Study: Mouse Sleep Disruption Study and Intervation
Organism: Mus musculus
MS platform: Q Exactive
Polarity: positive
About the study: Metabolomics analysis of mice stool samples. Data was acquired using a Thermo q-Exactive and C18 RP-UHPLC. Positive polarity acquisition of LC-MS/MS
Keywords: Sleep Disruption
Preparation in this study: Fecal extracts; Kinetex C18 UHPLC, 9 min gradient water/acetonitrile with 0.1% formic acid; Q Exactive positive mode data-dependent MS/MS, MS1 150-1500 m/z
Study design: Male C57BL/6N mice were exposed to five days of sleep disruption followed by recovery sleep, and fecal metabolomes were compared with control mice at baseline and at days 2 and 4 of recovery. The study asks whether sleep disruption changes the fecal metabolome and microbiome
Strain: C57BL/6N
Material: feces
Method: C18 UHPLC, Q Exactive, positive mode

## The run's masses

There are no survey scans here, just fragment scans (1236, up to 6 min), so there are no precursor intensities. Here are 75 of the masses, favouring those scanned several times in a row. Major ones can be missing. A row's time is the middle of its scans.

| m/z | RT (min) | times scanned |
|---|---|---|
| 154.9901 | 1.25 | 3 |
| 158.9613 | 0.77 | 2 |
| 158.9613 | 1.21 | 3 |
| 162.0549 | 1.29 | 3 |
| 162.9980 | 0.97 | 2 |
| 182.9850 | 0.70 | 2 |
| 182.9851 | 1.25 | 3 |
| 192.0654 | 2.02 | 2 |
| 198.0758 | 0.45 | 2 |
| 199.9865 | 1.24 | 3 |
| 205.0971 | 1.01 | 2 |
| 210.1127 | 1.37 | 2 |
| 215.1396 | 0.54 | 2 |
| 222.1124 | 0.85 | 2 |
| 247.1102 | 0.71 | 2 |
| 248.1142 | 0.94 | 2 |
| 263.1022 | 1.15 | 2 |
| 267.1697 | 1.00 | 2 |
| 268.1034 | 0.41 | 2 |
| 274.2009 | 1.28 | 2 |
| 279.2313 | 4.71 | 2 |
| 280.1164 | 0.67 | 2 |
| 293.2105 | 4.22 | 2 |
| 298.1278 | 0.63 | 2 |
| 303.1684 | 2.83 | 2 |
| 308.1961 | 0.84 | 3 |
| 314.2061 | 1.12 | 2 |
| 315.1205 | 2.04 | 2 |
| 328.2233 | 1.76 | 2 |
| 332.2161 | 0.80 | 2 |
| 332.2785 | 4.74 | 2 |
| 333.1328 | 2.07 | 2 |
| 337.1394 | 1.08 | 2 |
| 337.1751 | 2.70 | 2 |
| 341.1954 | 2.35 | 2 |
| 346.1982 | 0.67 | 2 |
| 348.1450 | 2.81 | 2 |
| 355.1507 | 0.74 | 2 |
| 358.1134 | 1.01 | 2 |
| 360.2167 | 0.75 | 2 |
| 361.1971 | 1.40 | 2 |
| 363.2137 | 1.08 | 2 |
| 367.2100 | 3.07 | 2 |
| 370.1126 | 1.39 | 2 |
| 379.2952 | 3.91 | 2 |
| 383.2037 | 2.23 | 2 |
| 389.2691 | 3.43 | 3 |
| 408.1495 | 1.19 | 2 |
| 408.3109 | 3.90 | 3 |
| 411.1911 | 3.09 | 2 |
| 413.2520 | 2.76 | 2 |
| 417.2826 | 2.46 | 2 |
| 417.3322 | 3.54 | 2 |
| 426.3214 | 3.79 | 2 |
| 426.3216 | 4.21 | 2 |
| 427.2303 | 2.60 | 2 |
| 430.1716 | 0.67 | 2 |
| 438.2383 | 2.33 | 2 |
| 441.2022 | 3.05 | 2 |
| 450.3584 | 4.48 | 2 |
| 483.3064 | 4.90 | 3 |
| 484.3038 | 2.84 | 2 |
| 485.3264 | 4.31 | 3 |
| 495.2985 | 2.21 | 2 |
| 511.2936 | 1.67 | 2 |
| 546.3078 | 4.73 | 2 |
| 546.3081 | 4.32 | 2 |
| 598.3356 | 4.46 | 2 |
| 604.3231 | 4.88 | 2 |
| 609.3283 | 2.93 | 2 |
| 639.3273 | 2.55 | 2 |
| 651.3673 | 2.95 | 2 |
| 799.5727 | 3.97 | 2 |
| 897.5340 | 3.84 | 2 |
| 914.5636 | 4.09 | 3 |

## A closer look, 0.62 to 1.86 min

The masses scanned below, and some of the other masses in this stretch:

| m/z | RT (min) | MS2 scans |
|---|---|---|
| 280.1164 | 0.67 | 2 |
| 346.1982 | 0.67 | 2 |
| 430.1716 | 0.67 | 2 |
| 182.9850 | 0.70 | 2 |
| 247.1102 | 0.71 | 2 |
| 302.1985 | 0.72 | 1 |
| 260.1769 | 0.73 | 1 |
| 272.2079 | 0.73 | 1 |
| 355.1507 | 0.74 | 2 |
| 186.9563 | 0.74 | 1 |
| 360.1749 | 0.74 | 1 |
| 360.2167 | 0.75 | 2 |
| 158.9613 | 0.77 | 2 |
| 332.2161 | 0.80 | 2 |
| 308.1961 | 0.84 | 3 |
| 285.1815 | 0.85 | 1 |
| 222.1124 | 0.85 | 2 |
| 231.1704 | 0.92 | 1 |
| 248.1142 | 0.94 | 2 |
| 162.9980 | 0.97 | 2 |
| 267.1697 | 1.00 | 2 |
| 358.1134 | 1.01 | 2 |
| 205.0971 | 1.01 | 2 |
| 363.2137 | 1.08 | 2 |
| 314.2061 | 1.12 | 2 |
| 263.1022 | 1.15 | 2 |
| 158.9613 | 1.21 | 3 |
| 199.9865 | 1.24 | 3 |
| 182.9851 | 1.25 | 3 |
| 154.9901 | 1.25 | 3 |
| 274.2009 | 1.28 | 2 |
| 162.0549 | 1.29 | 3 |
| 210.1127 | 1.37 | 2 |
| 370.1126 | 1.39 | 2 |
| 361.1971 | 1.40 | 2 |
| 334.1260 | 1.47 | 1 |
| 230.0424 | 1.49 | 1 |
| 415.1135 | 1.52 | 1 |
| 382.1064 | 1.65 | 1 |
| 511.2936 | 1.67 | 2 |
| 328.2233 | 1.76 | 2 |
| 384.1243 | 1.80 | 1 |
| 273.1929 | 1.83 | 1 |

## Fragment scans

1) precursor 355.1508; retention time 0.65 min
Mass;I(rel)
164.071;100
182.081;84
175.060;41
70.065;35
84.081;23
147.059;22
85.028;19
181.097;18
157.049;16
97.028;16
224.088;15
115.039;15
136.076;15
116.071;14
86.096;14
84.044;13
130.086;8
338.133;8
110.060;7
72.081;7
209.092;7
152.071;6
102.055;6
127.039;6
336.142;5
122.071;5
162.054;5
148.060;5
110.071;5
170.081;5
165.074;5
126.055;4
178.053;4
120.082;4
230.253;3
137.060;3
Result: Best ion formula, uncertain: C16H23N2O7+. A better scan would help confirm this. (p = 0.81).
Annotated peaks:
m/z 209.092 C10H13N2O3+
m/z 182.081 C9H12NO3+
m/z 181.097 C9H13N2O2+
m/z 175.060 C7H11O5+
m/z 170.081 C8H12NO3+
m/z 164.071 C9H10NO2+
m/z 162.054 C9H8NO2+
m/z 157.049 C7H9O4+
m/z 152.071 C8H10NO2+
m/z 136.076 C8H10NO+
m/z 130.086 C6H12NO2+
m/z 127.039 C6H7O3+
m/z 116.071 C5H10NO2+
m/z 115.039 C5H7O3+
m/z 110.060 C6H8NO+
m/z 102.055 C4H8NO2+
m/z 97.028 C5H5O2+
m/z 86.096 C5H12N+
m/z 85.028 C4H5O2+
m/z 84.081 C5H10N+
m/z 84.044 C4H6NO+
m/z 72.081 C4H10N+
m/z 70.065 C4H8N+

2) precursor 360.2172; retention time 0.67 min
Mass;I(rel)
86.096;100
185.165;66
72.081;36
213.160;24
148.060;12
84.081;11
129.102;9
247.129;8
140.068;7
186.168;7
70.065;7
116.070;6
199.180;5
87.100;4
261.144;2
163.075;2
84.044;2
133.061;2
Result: Small ions: 116.070 C5H10NO2+, 86.096 C5H12N+, 84.081 C5H10N+, 72.081 C4H10N+, 70.065 C4H8N+.

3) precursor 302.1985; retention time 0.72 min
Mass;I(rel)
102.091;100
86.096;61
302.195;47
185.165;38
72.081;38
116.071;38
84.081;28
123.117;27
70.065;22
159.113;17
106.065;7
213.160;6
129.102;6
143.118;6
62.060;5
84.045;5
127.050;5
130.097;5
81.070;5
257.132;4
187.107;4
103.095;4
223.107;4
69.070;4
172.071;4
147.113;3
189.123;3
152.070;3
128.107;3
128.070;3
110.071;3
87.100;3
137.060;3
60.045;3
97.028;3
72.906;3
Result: Small ions: 123.117 C9H15+, 86.096 C5H12N+, 84.081 C5H10N+, 84.045 C4H6NO+, 81.070 C6H9+, 72.081 C4H10N+, 70.065 C4H8N+, 62.060 C2H8NO+. Possible markers: 86.096 (leucine or isoleucine immonium), 84.081 (lysine or pipecolate immonium), 70.065 (proline immonium). Formula candidates: C14H29N3O2P+ 0.15.

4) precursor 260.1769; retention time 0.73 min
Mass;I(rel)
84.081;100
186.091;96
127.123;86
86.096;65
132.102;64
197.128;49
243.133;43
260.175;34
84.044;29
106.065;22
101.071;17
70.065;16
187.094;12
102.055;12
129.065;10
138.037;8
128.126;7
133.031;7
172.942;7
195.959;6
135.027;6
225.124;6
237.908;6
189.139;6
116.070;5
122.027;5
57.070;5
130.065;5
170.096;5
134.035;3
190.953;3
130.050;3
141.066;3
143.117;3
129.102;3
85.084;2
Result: Small ions: 127.123 C7H15N2+, 106.065 C7H8N+, 101.071 C4H9N2O+, 86.096 C5H12N+, 84.081 C5H10N+, 84.044 C4H6NO+, 70.065 C4H8N+. Possible markers: 86.096 (leucine or isoleucine immonium), 84.081 (lysine or pipecolate immonium), 84.044 (glutamate or glutamine fragment).

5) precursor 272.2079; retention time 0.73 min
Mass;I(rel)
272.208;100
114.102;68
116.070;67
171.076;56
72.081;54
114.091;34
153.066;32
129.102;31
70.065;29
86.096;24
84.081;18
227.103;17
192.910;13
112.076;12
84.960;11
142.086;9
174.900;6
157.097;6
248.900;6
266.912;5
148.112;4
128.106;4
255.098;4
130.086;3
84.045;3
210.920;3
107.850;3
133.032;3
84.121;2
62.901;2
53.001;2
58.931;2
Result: Ion C12H26N5O2+, likely [M+H]+ of C12H25N5O2; structure open. (p = 0.83). Likely class: Carboxylic acids and derivatives.
Annotated peaks:
m/z 272.208 C12H26N5O2+ precursor
m/z 157.097 C7H13N2O2+
m/z 148.112 C10H14N+
m/z 142.086 C7H12NO2+
m/z 130.086 C6H12NO2+
m/z 129.102 C6H13N2O+
m/z 128.106 C7H14NO+
m/z 116.070 C5H10NO2+
m/z 114.102 C5H12N3+
m/z 114.091 C6H12NO+
m/z 112.076 C6H10NO+
m/z 86.096 C5H12N+
m/z 84.081 C5H10N+
m/z 84.045 C4H6NO+
m/z 72.081 C4H10N+
m/z 70.065 C4H8N+
Chance of each structure for C12H25N5O2 [M+H]+:
CC(=O)NC(C(=O)NCCCCNC(=N)N)C(C)C (in silico) (0.17)
CCC(C)C(NC=O)C(=O)NCCCCNC(=N)N (in silico) (0.03)
something else (0.80)

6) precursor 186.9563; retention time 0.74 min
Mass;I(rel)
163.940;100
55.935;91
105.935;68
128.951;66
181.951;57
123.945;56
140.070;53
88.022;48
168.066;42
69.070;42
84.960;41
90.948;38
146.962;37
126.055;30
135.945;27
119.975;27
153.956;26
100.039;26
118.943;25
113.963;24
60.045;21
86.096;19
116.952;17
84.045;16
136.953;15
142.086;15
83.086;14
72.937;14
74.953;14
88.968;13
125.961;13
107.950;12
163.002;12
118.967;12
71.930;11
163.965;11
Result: Likely inorganic or metal-containing ion. (p = 0.80)

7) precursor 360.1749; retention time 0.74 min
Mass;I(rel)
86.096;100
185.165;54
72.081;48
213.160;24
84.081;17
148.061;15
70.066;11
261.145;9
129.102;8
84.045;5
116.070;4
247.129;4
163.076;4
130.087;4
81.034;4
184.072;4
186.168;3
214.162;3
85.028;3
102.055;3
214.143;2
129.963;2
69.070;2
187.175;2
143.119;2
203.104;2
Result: Best ion formula, uncertain: C15H26N3O7+. (p = 0.50).
Annotated peaks:
m/z 261.145 C11H21N2O5+
m/z 247.129 C10H19N2O5+
m/z 213.160 C11H21N2O2+
m/z 185.165 C10H21N2O+
m/z 163.076 C10H11O2+
m/z 148.061 C5H10NO4+
m/z 130.087 C6H12NO2+
m/z 129.102 C6H13N2O+
m/z 116.070 C5H10NO2+
m/z 86.096 C5H12N+
m/z 84.081 C5H10N+
m/z 84.045 C4H6NO+
m/z 72.081 C4H10N+
m/z 70.066 C4H8N+

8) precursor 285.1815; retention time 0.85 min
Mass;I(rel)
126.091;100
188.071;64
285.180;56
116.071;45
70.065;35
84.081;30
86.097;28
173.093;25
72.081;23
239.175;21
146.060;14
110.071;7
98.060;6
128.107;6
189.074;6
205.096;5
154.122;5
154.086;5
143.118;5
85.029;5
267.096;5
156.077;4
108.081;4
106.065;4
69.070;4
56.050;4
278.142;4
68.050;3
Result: Ion C14H25N2O4+, likely [M+H]+ of C14H24N2O4; structure open. (p = 0.90).
Annotated peaks:
m/z 285.180 C14H25N2O4+ precursor
m/z 239.175 C13H23N2O2+
m/z 205.096 C11H13N2O2+
m/z 173.093 C7H13N2O3+
m/z 154.122 C9H16NO+
m/z 154.086 C8H12NO2+
m/z 146.060 C9H8NO+
m/z 143.118 C7H15N2O+
m/z 128.107 C7H14NO+
m/z 126.091 C7H12NO+
m/z 116.071 C5H10NO2+
m/z 98.060 C5H8NO+
m/z 86.097 C5H12N+
m/z 85.029 C4H5O2+
m/z 84.081 C5H10N+
m/z 72.081 C4H10N+
m/z 70.065 C4H8N+

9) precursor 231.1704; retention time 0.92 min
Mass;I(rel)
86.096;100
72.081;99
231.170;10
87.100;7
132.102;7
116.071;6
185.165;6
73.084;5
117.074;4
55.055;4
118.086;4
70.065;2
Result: Putatively ValylIsoleucine (C11H22N2O3, [M+H]+): CCC(C)C(NC(=O)C(N)C(C)C)C(=O)O Could also be Leucylvaline (CC(C)CC(N)C(=O)NC(C(=O)O)C(C)C). (Carboxylic acids and derivatives).
Annotated peaks:
m/z 231.170 C11H23N2O3+ precursor
m/z 185.165 C10H21N2O+
m/z 132.102 C6H14NO2+
m/z 116.071 C5H10NO2+
m/z 86.096 C5H12N+
m/z 72.081 C4H10N+
m/z 70.065 C4H8N+
m/z 55.055 C4H7+

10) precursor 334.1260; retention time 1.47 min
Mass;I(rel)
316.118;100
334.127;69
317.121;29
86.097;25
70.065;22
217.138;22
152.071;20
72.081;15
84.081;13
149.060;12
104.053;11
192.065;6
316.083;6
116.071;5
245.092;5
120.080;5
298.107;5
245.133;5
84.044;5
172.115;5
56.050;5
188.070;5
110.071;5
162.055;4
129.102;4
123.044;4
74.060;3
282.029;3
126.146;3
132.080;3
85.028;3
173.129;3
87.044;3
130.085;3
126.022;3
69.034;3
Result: Best ion formula, uncertain: C15H19F3NO4+.

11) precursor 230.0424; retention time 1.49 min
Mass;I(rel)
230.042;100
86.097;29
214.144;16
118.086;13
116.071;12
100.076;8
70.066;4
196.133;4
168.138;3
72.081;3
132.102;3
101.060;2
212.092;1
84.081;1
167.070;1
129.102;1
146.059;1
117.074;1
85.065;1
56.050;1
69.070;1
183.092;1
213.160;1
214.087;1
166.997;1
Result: Small ions: 118.086 C5H12NO2+, 116.071 C5H10NO2+, 72.081 C4H10N+, 70.066 C4H8N+.

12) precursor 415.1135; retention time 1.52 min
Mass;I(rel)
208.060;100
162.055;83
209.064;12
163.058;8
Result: Ion formula C20H19N2O8+; adduct and structure open. (p = 0.98).
Annotated peaks:
m/z 208.060 C10H10NO4+
m/z 162.055 C9H8NO2+

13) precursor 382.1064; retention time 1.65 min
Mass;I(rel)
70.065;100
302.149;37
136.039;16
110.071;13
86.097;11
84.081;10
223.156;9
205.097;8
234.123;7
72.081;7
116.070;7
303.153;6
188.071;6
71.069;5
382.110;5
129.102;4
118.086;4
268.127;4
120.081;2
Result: Best ion formula, uncertain: C16H20N3O6S+. (p = 0.72).
Annotated peaks:
m/z 382.110 C16H20N3O6S+ precursor
m/z 302.149 C16H20N3O3+
m/z 234.123 C12H16N3O2+
m/z 205.097 C11H13N2O2+
m/z 188.071 C11H10NO2+
m/z 136.039 C7H6NO2+
m/z 129.102 C6H13N2O+
m/z 116.070 C5H10NO2+
m/z 110.071 C5H8N3+
m/z 86.097 C5H12N+
m/z 84.081 C5H10N+
m/z 72.081 C4H10N+
m/z 70.065 C4H8N+
Chance of each structure for C16H19N3O6S [M+H]+:
O=C(O)C(Cc1cn(S(=O)(=O)O)c2ccccc12)NC(=O)C1CCCN1 (in silico) (0.13)
something else (0.87)

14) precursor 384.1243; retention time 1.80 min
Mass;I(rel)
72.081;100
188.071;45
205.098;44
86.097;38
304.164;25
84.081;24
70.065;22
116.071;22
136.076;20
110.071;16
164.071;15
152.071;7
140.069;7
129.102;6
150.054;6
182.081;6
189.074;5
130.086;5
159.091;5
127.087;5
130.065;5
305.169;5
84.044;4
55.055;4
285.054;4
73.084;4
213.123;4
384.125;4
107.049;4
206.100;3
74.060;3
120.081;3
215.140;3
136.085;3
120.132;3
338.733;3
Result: Ion C16H22N3O6S+, likely [M+H]+ of C16H21N3O6S; structure open. (p = 0.84). Likely class: Carboxylic acids and derivatives.
Annotated peaks:
m/z 384.125 C16H22N3O6S+ precursor
m/z 304.164 C16H22N3O3+
m/z 205.098 C11H13N2O2+
m/z 188.071 C11H10NO2+
m/z 182.081 C9H12NO3+
m/z 164.071 C9H10NO2+
m/z 159.091 C10H11N2+
m/z 152.071 C8H10NO2+
m/z 150.054 C8H8NO2+
m/z 136.076 C8H10NO+
m/z 130.086 C6H12NO2+
m/z 130.065 C9H8N+
m/z 129.102 C6H13N2O+
m/z 127.087 C6H11N2O+
m/z 116.071 C5H10NO2+
m/z 110.071 C5H8N3+
m/z 86.097 C5H12N+
m/z 84.081 C5H10N+
m/z 84.044 C4H6NO+
m/z 72.081 C4H10N+
m/z 70.065 C4H8N+
Chance of each structure for C16H21N3O6S [M+H]+:
CC(C)C(N)C(=O)NC(Cc1cn(S(=O)(=O)O)c2ccccc12)C(=O)O (in silico) (0.13)
something else (0.87)

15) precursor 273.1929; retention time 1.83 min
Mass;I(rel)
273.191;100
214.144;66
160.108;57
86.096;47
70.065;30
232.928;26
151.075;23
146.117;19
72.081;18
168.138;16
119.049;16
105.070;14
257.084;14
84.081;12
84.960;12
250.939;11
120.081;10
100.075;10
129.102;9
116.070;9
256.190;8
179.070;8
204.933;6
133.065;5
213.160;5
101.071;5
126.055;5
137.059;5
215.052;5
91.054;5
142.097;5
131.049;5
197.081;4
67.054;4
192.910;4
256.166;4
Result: Ion C12H25N4O3+, likely [M+H]+ of C12H24N4O3; structure open. A better scan would help confirm this. (p = 0.79).
Annotated peaks:
m/z 273.191 C12H25N4O3+ precursor
m/z 256.166 C12H22N3O3+
m/z 214.144 C11H20NO3+
m/z 213.160 C11H21N2O2+
m/z 168.138 C10H18NO+
m/z 160.108 C6H14N3O2+
m/z 151.075 C9H11O2+
m/z 146.117 C7H16NO2+
m/z 142.097 C6H12N3O+
m/z 137.059 C8H9O2+
m/z 133.065 C9H9O+
m/z 131.049 C9H7O+
m/z 129.102 C6H13N2O+
m/z 126.055 C6H8NO2+
m/z 120.081 C8H10N+
m/z 119.049 C8H7O+
m/z 116.070 C5H10NO2+
m/z 105.070 C8H9+
m/z 101.071 C4H9N2O+
m/z 100.075 C5H10NO+
m/z 91.054 C7H7+
m/z 86.096 C5H12N+
m/z 84.081 C5H10N+
m/z 72.081 C4H10N+
m/z 70.065 C4H8N+
m/z 67.054 C5H7+

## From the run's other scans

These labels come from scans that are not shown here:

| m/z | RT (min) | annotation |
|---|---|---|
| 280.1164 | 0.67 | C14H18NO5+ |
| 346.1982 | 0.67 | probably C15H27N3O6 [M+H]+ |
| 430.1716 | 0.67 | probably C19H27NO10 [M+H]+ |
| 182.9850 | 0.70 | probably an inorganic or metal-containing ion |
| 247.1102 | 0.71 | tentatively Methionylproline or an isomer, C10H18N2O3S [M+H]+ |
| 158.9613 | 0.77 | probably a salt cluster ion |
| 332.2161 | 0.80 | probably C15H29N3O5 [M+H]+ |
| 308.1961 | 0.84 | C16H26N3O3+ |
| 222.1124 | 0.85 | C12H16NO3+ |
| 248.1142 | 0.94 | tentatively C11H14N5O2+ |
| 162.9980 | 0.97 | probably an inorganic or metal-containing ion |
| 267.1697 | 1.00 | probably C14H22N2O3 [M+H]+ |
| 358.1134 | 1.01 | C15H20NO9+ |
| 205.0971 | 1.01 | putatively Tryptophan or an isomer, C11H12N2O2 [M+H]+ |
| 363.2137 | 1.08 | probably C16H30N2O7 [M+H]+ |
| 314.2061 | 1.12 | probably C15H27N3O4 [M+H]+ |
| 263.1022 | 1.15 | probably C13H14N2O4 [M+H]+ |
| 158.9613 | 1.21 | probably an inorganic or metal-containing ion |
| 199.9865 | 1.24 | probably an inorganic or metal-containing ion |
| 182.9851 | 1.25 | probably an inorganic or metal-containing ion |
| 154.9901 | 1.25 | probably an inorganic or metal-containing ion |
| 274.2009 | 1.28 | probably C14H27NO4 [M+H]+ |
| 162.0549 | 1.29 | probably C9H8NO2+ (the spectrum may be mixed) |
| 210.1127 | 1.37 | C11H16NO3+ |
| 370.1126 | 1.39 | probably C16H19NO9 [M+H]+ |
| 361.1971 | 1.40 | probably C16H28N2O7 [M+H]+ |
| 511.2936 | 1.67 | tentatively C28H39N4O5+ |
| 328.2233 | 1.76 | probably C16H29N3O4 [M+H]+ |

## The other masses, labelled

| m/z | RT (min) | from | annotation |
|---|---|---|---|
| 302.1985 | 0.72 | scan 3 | unknown |
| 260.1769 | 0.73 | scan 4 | unknown |
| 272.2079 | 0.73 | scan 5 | probably C12H25N5O2 [M+H]+ |
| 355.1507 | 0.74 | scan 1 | tentatively C16H23N2O7+ |
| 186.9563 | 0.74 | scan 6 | probably an inorganic or metal-containing ion |
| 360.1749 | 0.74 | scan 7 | tentatively C15H26N3O7+ |
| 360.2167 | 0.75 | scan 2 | unknown |
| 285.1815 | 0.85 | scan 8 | probably C14H24N2O4 [M+H]+ |
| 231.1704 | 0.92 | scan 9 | putatively ValylIsoleucine or an isomer, C11H22N2O3 [M+H]+ |
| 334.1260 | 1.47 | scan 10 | tentatively C15H19F3NO4+ |
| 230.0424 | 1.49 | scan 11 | unknown |
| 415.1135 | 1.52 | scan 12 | C20H19N2O8+ |
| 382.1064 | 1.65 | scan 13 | tentatively C16H20N3O6S+ |
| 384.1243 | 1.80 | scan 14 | probably C16H21N3O6S [M+H]+ |
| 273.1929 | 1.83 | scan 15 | probably C12H24N4O3 [M+H]+ |